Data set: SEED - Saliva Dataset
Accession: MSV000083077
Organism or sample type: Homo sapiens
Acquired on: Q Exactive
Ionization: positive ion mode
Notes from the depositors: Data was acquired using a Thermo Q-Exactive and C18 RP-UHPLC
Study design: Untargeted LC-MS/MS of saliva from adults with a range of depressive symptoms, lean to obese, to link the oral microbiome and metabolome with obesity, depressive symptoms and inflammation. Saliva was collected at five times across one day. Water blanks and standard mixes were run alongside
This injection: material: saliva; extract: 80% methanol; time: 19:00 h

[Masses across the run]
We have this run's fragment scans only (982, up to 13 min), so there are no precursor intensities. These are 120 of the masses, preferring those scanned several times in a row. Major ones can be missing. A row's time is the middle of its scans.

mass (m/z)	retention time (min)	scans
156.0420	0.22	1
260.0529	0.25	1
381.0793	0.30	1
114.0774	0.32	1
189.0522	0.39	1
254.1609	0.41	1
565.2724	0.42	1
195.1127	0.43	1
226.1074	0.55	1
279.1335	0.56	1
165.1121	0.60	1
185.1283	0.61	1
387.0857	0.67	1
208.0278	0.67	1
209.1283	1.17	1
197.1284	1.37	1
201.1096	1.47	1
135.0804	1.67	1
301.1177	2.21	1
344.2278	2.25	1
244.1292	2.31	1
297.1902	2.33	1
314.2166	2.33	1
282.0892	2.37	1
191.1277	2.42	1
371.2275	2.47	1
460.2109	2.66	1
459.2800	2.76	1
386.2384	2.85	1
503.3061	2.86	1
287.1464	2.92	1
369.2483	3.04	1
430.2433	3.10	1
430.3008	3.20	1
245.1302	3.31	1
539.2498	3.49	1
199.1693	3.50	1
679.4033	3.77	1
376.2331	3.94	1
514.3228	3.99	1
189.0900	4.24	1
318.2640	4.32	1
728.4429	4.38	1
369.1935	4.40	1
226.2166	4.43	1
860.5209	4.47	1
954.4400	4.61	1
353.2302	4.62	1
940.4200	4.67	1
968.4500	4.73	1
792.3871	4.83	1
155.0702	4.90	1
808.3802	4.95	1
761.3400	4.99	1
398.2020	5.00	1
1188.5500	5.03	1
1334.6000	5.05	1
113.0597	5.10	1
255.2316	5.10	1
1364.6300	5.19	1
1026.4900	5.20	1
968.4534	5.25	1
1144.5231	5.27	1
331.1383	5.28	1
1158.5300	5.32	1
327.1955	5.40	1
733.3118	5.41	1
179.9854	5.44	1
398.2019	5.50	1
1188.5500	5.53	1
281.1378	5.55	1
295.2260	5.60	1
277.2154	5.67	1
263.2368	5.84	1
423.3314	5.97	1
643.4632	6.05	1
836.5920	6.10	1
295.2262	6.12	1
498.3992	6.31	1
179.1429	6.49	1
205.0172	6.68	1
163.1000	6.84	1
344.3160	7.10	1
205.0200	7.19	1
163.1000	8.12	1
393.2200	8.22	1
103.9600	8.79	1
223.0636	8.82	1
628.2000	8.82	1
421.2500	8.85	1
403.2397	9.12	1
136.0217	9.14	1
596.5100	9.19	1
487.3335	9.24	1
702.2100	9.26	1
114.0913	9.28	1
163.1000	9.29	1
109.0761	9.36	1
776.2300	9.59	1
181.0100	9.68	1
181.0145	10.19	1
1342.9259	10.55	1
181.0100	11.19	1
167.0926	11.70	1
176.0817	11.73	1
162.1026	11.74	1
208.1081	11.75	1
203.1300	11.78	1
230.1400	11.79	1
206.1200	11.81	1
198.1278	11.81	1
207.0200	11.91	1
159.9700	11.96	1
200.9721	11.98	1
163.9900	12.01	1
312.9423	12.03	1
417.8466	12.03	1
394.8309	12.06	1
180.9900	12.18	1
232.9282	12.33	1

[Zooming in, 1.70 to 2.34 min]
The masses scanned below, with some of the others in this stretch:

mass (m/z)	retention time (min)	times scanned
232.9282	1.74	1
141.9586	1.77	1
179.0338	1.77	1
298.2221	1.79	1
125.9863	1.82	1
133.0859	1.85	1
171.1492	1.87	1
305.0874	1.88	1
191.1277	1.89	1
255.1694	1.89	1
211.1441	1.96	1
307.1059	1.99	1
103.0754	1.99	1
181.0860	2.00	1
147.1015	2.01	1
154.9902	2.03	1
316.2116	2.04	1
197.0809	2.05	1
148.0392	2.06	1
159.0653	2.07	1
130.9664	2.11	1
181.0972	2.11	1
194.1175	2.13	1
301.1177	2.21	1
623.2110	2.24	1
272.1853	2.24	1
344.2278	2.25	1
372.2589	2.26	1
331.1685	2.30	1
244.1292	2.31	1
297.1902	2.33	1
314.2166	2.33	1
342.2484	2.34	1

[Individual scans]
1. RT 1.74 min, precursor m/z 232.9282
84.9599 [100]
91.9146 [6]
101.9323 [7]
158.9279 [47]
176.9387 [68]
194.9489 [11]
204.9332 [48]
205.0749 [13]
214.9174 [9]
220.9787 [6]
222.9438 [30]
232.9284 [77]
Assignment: Reads as inorganic or metal-containing ion. Confidence 0.80.

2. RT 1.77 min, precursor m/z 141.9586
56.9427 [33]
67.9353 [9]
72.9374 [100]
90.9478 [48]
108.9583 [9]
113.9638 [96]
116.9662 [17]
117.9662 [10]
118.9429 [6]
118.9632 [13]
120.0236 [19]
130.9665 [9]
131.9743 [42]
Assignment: Reads as inorganic or metal-containing ion. Confidence 0.80.

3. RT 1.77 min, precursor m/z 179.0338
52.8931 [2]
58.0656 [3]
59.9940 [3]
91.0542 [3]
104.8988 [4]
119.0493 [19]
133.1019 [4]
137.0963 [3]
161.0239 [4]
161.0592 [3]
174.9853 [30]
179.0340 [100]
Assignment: Ion C9H7O4+, likely [M+H]+ of C9H6O4; structure open.

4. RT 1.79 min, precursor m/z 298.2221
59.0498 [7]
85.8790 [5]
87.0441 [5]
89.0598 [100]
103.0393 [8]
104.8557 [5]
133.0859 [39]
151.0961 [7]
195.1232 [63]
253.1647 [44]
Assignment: Ion formula probably C13H32NO6+. Confidence 0.61.
Peak assignments: 253.1647 C11H25O6+ (C2H7N lost) | 195.1232 C8H19O5+ | 151.0961 C6H15O4+ | 133.0859 C6H13O3+ | 103.0393 C4H7O3+ | 89.0598 C4H9O2+ | 87.0441 C4H7O2+ | 59.0498 C3H7O+

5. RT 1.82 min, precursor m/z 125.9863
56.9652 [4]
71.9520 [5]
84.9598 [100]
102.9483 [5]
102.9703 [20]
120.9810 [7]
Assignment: Reads as calcium adduct ion (CaC3H4NO2+). Confidence 0.65.

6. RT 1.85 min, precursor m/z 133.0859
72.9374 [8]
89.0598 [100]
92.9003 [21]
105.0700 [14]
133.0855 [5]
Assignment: Tentatively Paraldehyde, CC1OC(C)OC(C)O1 or a related isomer (C6H12O3, [M+H]+). Confidence 0.51.
Chance of each structure for C6H12O3 [M+H]+: Paraldehyde, CC1OC(C)OC(C)O1: 16% | 9-Crown-3, C1COCCOCCO1: 16% | something else: 68%
Peak assignments: 133.0855 C6H13O3+ precursor | 89.0598 C4H9O2+ (C2H4O lost)

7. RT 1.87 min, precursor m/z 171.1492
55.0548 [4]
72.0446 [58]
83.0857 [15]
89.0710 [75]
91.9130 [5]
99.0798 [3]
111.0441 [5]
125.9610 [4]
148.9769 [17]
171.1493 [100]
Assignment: Ion C9H19N2O+, likely [M+H]+ of C9H18N2O; structure open. Confidence 0.89.
Chance of each structure for C9H18N2O [M+H]+: 3-Cyclohexyl-1,1-dimethylurea, CN(C)C(=O)NC1CCCCC1: 14% | something else: 86%
Peak assignments: 171.1493 C9H19N2O+ precursor | 99.0798 C6H11O+ (C3H8N2 lost) | 89.0710 C3H9N2O+ (C6H10 lost) | 83.0857 C6H11+ (C3H8N2O lost) | 72.0446 C3H6NO+ (C6H13N lost) | 55.0548 C4H7+

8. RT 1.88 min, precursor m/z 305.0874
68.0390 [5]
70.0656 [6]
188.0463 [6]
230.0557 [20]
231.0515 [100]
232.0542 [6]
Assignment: Precursor loses C2H5NO2 to 230.0557. Small ions: 70.0656 C4H8N+. Ranked ion formulas (unconfirmed): C13H13N4O5+ 0.45; C9H19N2NaO6P+ 0.10. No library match.

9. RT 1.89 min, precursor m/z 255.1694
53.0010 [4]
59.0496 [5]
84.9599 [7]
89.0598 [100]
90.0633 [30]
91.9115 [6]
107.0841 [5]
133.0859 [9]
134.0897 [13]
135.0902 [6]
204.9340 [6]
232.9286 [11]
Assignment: Ion formula probably C13H23N2O3+. A better scan would help confirm this. Confidence 0.69.
Peak assignments: 59.0496 C3H7O+

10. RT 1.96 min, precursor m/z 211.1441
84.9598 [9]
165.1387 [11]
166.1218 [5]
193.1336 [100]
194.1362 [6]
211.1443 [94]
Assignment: [M+H]+ of C11H18N2O2; best candidate, uncertain: 8-(1H-imidazol-5-yl)octanoic acid, O=C(O)CCCCCCCc1cnc[nH]1. Confidence 0.53.
Chance of each structure for C11H18N2O2 [M+H]+: 8-(1H-imidazol-5-yl)octanoic acid, O=C(O)CCCCCCCc1cnc[nH]1: 53% | something else: 47%
Peak assignments: 211.1443 C11H19N2O2+ precursor | 193.1336 C11H17N2O+ (H2O lost) | 166.1218 C10H16NO+ (CH3NO lost) | 165.1387 C10H17N2+ (CH2O2 lost)

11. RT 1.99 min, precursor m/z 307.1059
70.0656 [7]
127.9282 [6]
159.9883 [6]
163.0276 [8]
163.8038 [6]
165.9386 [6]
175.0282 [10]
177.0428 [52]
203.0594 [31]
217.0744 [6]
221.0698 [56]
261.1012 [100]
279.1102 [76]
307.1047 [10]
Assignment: Reads as metal adduct ion. Confidence 0.57.

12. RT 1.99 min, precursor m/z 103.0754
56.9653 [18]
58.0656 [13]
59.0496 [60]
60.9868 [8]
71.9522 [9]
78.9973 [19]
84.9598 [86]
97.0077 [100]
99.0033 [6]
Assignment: The ion is C5H11O2+. Much of the strong signal is not assigned to this ion.

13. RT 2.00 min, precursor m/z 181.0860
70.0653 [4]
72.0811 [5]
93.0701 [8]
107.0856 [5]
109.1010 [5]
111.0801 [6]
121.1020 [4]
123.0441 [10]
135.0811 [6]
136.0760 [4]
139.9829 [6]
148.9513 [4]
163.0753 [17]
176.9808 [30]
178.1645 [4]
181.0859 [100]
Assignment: Precursor loses H2O to 163.0753, CH2O2 to 135.0811, C2H2O3 to 107.0856. Small ions: 136.0760 C8H10NO+, 135.0811 C9H11O+, 123.0441 C7H7O2+, 121.1020 C9H13+, 109.1010 C8H13+, 107.0856 C8H11+, 93.0701 C7H9+, 72.0811 C4H10N+, 70.0653 C4H8N+. No confident formula. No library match.

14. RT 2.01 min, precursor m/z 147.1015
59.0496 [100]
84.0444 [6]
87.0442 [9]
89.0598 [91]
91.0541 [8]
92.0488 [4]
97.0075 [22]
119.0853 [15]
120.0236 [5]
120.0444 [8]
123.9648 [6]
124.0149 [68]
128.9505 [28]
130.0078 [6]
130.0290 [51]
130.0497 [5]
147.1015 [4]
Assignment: Ion C7H15O3+, likely [M+H]+ of C7H14O3; structure open. Confidence 0.74.
Chance of each structure for C7H14O3 [M+H]+: 2-(2-prop-1-en-2-yloxyethoxy)ethanol, C=C(C)OCCOCCO: 12% | 2-(2-prop-2-enoxyethoxy)ethanol, C=CCOCCOCCO: 11% | 1,4,7-trioxecane, C1COCCOCCOC1: 4% | 2,2-dimethyl-1,3,6-trioxocane, CC1(C)OCCOCCO1: 4% | something else: 69%
Peak assignments: 147.1015 C7H15O3+ precursor | 89.0598 C4H9O2+ (C3H6O lost) | 87.0442 C4H7O2+ (C3H8O lost) | 59.0496 C3H7O+ (C4H8O2 lost)

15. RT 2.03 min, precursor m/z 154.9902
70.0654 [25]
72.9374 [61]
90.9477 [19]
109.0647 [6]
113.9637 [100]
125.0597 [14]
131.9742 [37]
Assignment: Reads as inorganic or metal-containing ion. Confidence 0.80.

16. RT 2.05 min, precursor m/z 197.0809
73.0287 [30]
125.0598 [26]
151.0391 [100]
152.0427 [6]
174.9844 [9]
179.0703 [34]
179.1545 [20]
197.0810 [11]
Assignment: [M+H]+ of C10H12O4; best candidate, uncertain: beta-Hydroxypropiovanillone, COc1cc(C(=O)CCO)ccc1O. Confidence 0.55.
Chance of each structure for C10H12O4 [M+H]+: beta-Hydroxypropiovanillone, COc1cc(C(=O)CCO)ccc1O: 55% | 3-hydroxy-1-(3-hydroxy-4-methoxyphenyl)propan-1-one, COc1ccc(C(=O)CCO)cc1O: 3% | something else: 42%
Peak assignments: 197.0810 C10H13O4+ precursor | 179.0703 C10H11O3+ (H2O lost) | 151.0391 C8H7O3+ (C2H6O lost) | 125.0598 C7H9O2+ (C3H4O2 lost) | 73.0287 C3H5O2+

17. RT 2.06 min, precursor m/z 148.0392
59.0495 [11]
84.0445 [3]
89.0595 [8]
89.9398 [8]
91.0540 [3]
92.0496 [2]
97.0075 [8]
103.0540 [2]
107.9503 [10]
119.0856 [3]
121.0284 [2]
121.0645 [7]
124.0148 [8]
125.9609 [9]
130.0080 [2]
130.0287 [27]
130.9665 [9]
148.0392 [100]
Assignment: Ion C8H6NO2+, likely [M+H]+ of C8H5NO2; structure open.

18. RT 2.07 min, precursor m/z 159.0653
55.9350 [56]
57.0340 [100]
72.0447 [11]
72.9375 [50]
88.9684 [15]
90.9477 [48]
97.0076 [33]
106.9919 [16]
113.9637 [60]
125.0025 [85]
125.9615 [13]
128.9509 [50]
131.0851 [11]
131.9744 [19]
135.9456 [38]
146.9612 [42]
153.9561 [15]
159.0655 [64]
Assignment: Ion formula probably C7H11O4+. A better scan would help confirm this. Much of the strong signal is not assigned to this ion.

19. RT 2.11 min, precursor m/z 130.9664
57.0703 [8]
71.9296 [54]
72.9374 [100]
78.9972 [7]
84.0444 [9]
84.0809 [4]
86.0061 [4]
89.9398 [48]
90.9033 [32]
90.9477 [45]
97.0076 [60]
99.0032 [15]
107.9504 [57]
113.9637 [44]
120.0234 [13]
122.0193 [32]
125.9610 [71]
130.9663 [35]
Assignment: Reads as iron adduct ion (FeC2H5NO2+). Confidence 0.97.

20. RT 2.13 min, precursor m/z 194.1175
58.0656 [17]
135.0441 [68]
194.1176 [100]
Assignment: [M]+ of C11H16NO2; best candidate, uncertain: (4-carboxyphenyl)methyl-trimethylazanium, C[N+](C)(C)Cc1ccc(C(=O)O)cc1. Confidence 0.57.
Chance of each structure for C11H16NO2 [M]+: (4-carboxyphenyl)methyl-trimethylazanium, C[N+](C)(C)Cc1ccc(C(=O)O)cc1: 57% | (3-carboxyphenyl)methyl-trimethylazanium, C[N+](C)(C)Cc1cccc(C(=O)O)c1: 6% | something else: 37%
Peak assignments: 194.1176 C11H16NO2+ precursor | 135.0441 C8H7O2+ (C3H9N lost) | 58.0656 C3H8N+

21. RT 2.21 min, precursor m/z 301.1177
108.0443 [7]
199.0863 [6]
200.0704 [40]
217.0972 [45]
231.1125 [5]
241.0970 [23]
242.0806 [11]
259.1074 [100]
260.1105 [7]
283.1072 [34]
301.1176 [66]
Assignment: Ion C16H17N2O4+, likely [M+H]+ of C16H16N2O4; structure open. Confidence 0.97.
Chance of each structure for C16H16N2O4 [M+H]+: CC(=O)Nc1ccc(O)c(-c2cc(NC(C)=O)ccc2O)c1: 27% | CC(=O)Nc1cc(-c2ccc(O)c(NC(C)=O)c2)ccc1O: 15% | CC(=O)c1ccc(O)c(-c2cc(C(C)=O)c(N)c(N)c2O)c1: 5% | something else: 53%
Peak assignments: 301.1176 C16H17N2O4+ precursor | 283.1072 C16H15N2O3+ (H2O lost) | 259.1074 C14H15N2O3+ (C2H2O lost) | 242.0806 C14H12NO3+ (C2H5NO lost) | 241.0970 C14H13N2O2+ (C2H4O2 lost) | 231.1125 C13H15N2O2+ (C3H2O2 lost) | 217.0972 C12H13N2O2+ (C4H4O2 lost) | 200.0704 C12H10NO2+ | 199.0863 C12H11N2O+ | 108.0443 C6H6NO+

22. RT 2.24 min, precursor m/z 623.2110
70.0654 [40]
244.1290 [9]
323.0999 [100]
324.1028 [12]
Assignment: Appears at about the same time as scan 21, and together they fit one molecule, C16H16N2O4, as [M+H]+ there and [2M+Na]+ here. The ion is then C32H32N4NaO8+.
Peak assignments: 244.1290 C10H18N3O4+ | 70.0654 C4H8N+

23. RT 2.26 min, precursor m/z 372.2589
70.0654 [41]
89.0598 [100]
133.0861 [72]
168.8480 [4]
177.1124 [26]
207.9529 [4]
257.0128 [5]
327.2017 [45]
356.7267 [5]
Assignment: Ion formula probably C16H38NO8+. Confidence 0.87.
Peak assignments: 327.2017 C14H31O8+ (C2H7N lost) | 177.1124 C8H17O4+ | 133.0861 C6H13O3+ | 89.0598 C4H9O2+

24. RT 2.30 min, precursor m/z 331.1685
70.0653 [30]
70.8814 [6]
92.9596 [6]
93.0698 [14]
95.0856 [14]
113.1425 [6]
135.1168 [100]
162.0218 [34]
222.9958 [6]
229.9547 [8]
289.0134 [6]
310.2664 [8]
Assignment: Ion formula probably C15H27N2O4S+. Confidence 0.79.
Peak assignments: 162.0218 C5H8NO3S+ | 135.1168 C10H15+ | 95.0856 C7H11+ | 93.0698 C7H9+ | 70.0653 C4H8N+

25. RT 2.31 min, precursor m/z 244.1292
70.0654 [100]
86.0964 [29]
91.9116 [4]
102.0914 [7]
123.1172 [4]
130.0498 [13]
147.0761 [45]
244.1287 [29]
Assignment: Likely Pro-Gln, NC(=O)CCC(NC(=O)C1CCCN1)C(=O)O or a close isomer (C10H17N3O4, [M+H]+). Confidence 0.81.
Peak assignments: 244.1287 C10H18N3O4+ precursor | 147.0761 C5H11N2O3+ (C5H7NO lost) | 130.0498 C5H8NO3+ | 123.1172 C9H15+ | 102.0914 C5H12NO+ | 86.0964 C5H12N+ | 70.0654 C4H8N+

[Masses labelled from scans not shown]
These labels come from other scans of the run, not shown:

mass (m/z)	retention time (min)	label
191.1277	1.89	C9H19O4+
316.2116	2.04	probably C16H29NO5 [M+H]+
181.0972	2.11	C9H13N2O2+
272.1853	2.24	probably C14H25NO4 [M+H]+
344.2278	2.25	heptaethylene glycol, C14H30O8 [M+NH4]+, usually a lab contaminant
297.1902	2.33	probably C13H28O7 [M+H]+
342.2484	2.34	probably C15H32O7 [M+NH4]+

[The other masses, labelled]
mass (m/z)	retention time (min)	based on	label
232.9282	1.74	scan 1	probably an inorganic or metal-containing ion
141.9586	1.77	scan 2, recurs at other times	probably an inorganic or metal-containing ion (perhaps background, or a peak's tail)
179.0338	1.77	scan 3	probably C9H6O4 [M+H]+
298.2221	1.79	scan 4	tentatively C13H32NO6+
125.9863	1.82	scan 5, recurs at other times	probably a calcium adduct ion (perhaps background, or a peak's tail)
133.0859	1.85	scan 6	tentatively Paraldehyde or an isomer, C6H12O3 [M+H]+
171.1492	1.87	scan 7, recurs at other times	probably C9H18N2O [M+H]+ (perhaps background, or a peak's tail)
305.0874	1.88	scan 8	unknown
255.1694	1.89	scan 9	tentatively C13H23N2O3+
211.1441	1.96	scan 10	tentatively 8-(1H-imidazol-5-yl)octanoic acid, C11H18N2O2 [M+H]+
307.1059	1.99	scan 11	probably a metal adduct ion
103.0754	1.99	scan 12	probably C5H11O2+ (the spectrum may be mixed)
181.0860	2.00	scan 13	unknown
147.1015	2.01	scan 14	probably C7H14O3 [M+H]+
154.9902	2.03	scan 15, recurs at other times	probably an inorganic or metal-containing ion (perhaps background, or a peak's tail)
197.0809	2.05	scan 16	tentatively beta-Hydroxypropiovanillone, C10H12O4 [M+H]+
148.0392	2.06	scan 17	probably C8H5NO2 [M+H]+
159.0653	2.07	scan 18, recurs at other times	tentatively C7H11O4+ (the spectrum may be mixed) (perhaps background, or a peak's tail)
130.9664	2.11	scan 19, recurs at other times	probably an iron adduct ion (perhaps background, or a peak's tail)
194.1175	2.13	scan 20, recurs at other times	tentatively (4-carboxyphenyl)methyl-trimethylazanium, C11H16NO2 [M]+, usually a lab contaminant (perhaps background, or a peak's tail)
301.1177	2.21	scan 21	probably C16H16N2O4 [M+H]+
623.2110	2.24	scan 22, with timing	probably [2M+Na]+ of the molecule that gives 301.1177 (C16H16N2O4)
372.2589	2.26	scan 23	tentatively C16H38NO8+, in a PEG-type series, so probably a contaminant
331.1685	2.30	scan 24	tentatively C15H27N2O4S+
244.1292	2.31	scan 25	likely Pro-Gln or an isomer, C10H17N3O4 [M+H]+
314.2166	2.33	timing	probably [M+NH4]+ of the molecule that gives 297.1902 (C13H28O7)

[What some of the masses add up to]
- At 2.21 min, 2 masses probably come from one molecule, C16H16N2O4: 301.1177 [M+H]+ and 623.2110 [2M+Na]+.
- At 2.33 min, 2 masses probably come from one molecule, C13H28O7: 297.1902 [M+H]+ and 314.2166 [M+NH4]+.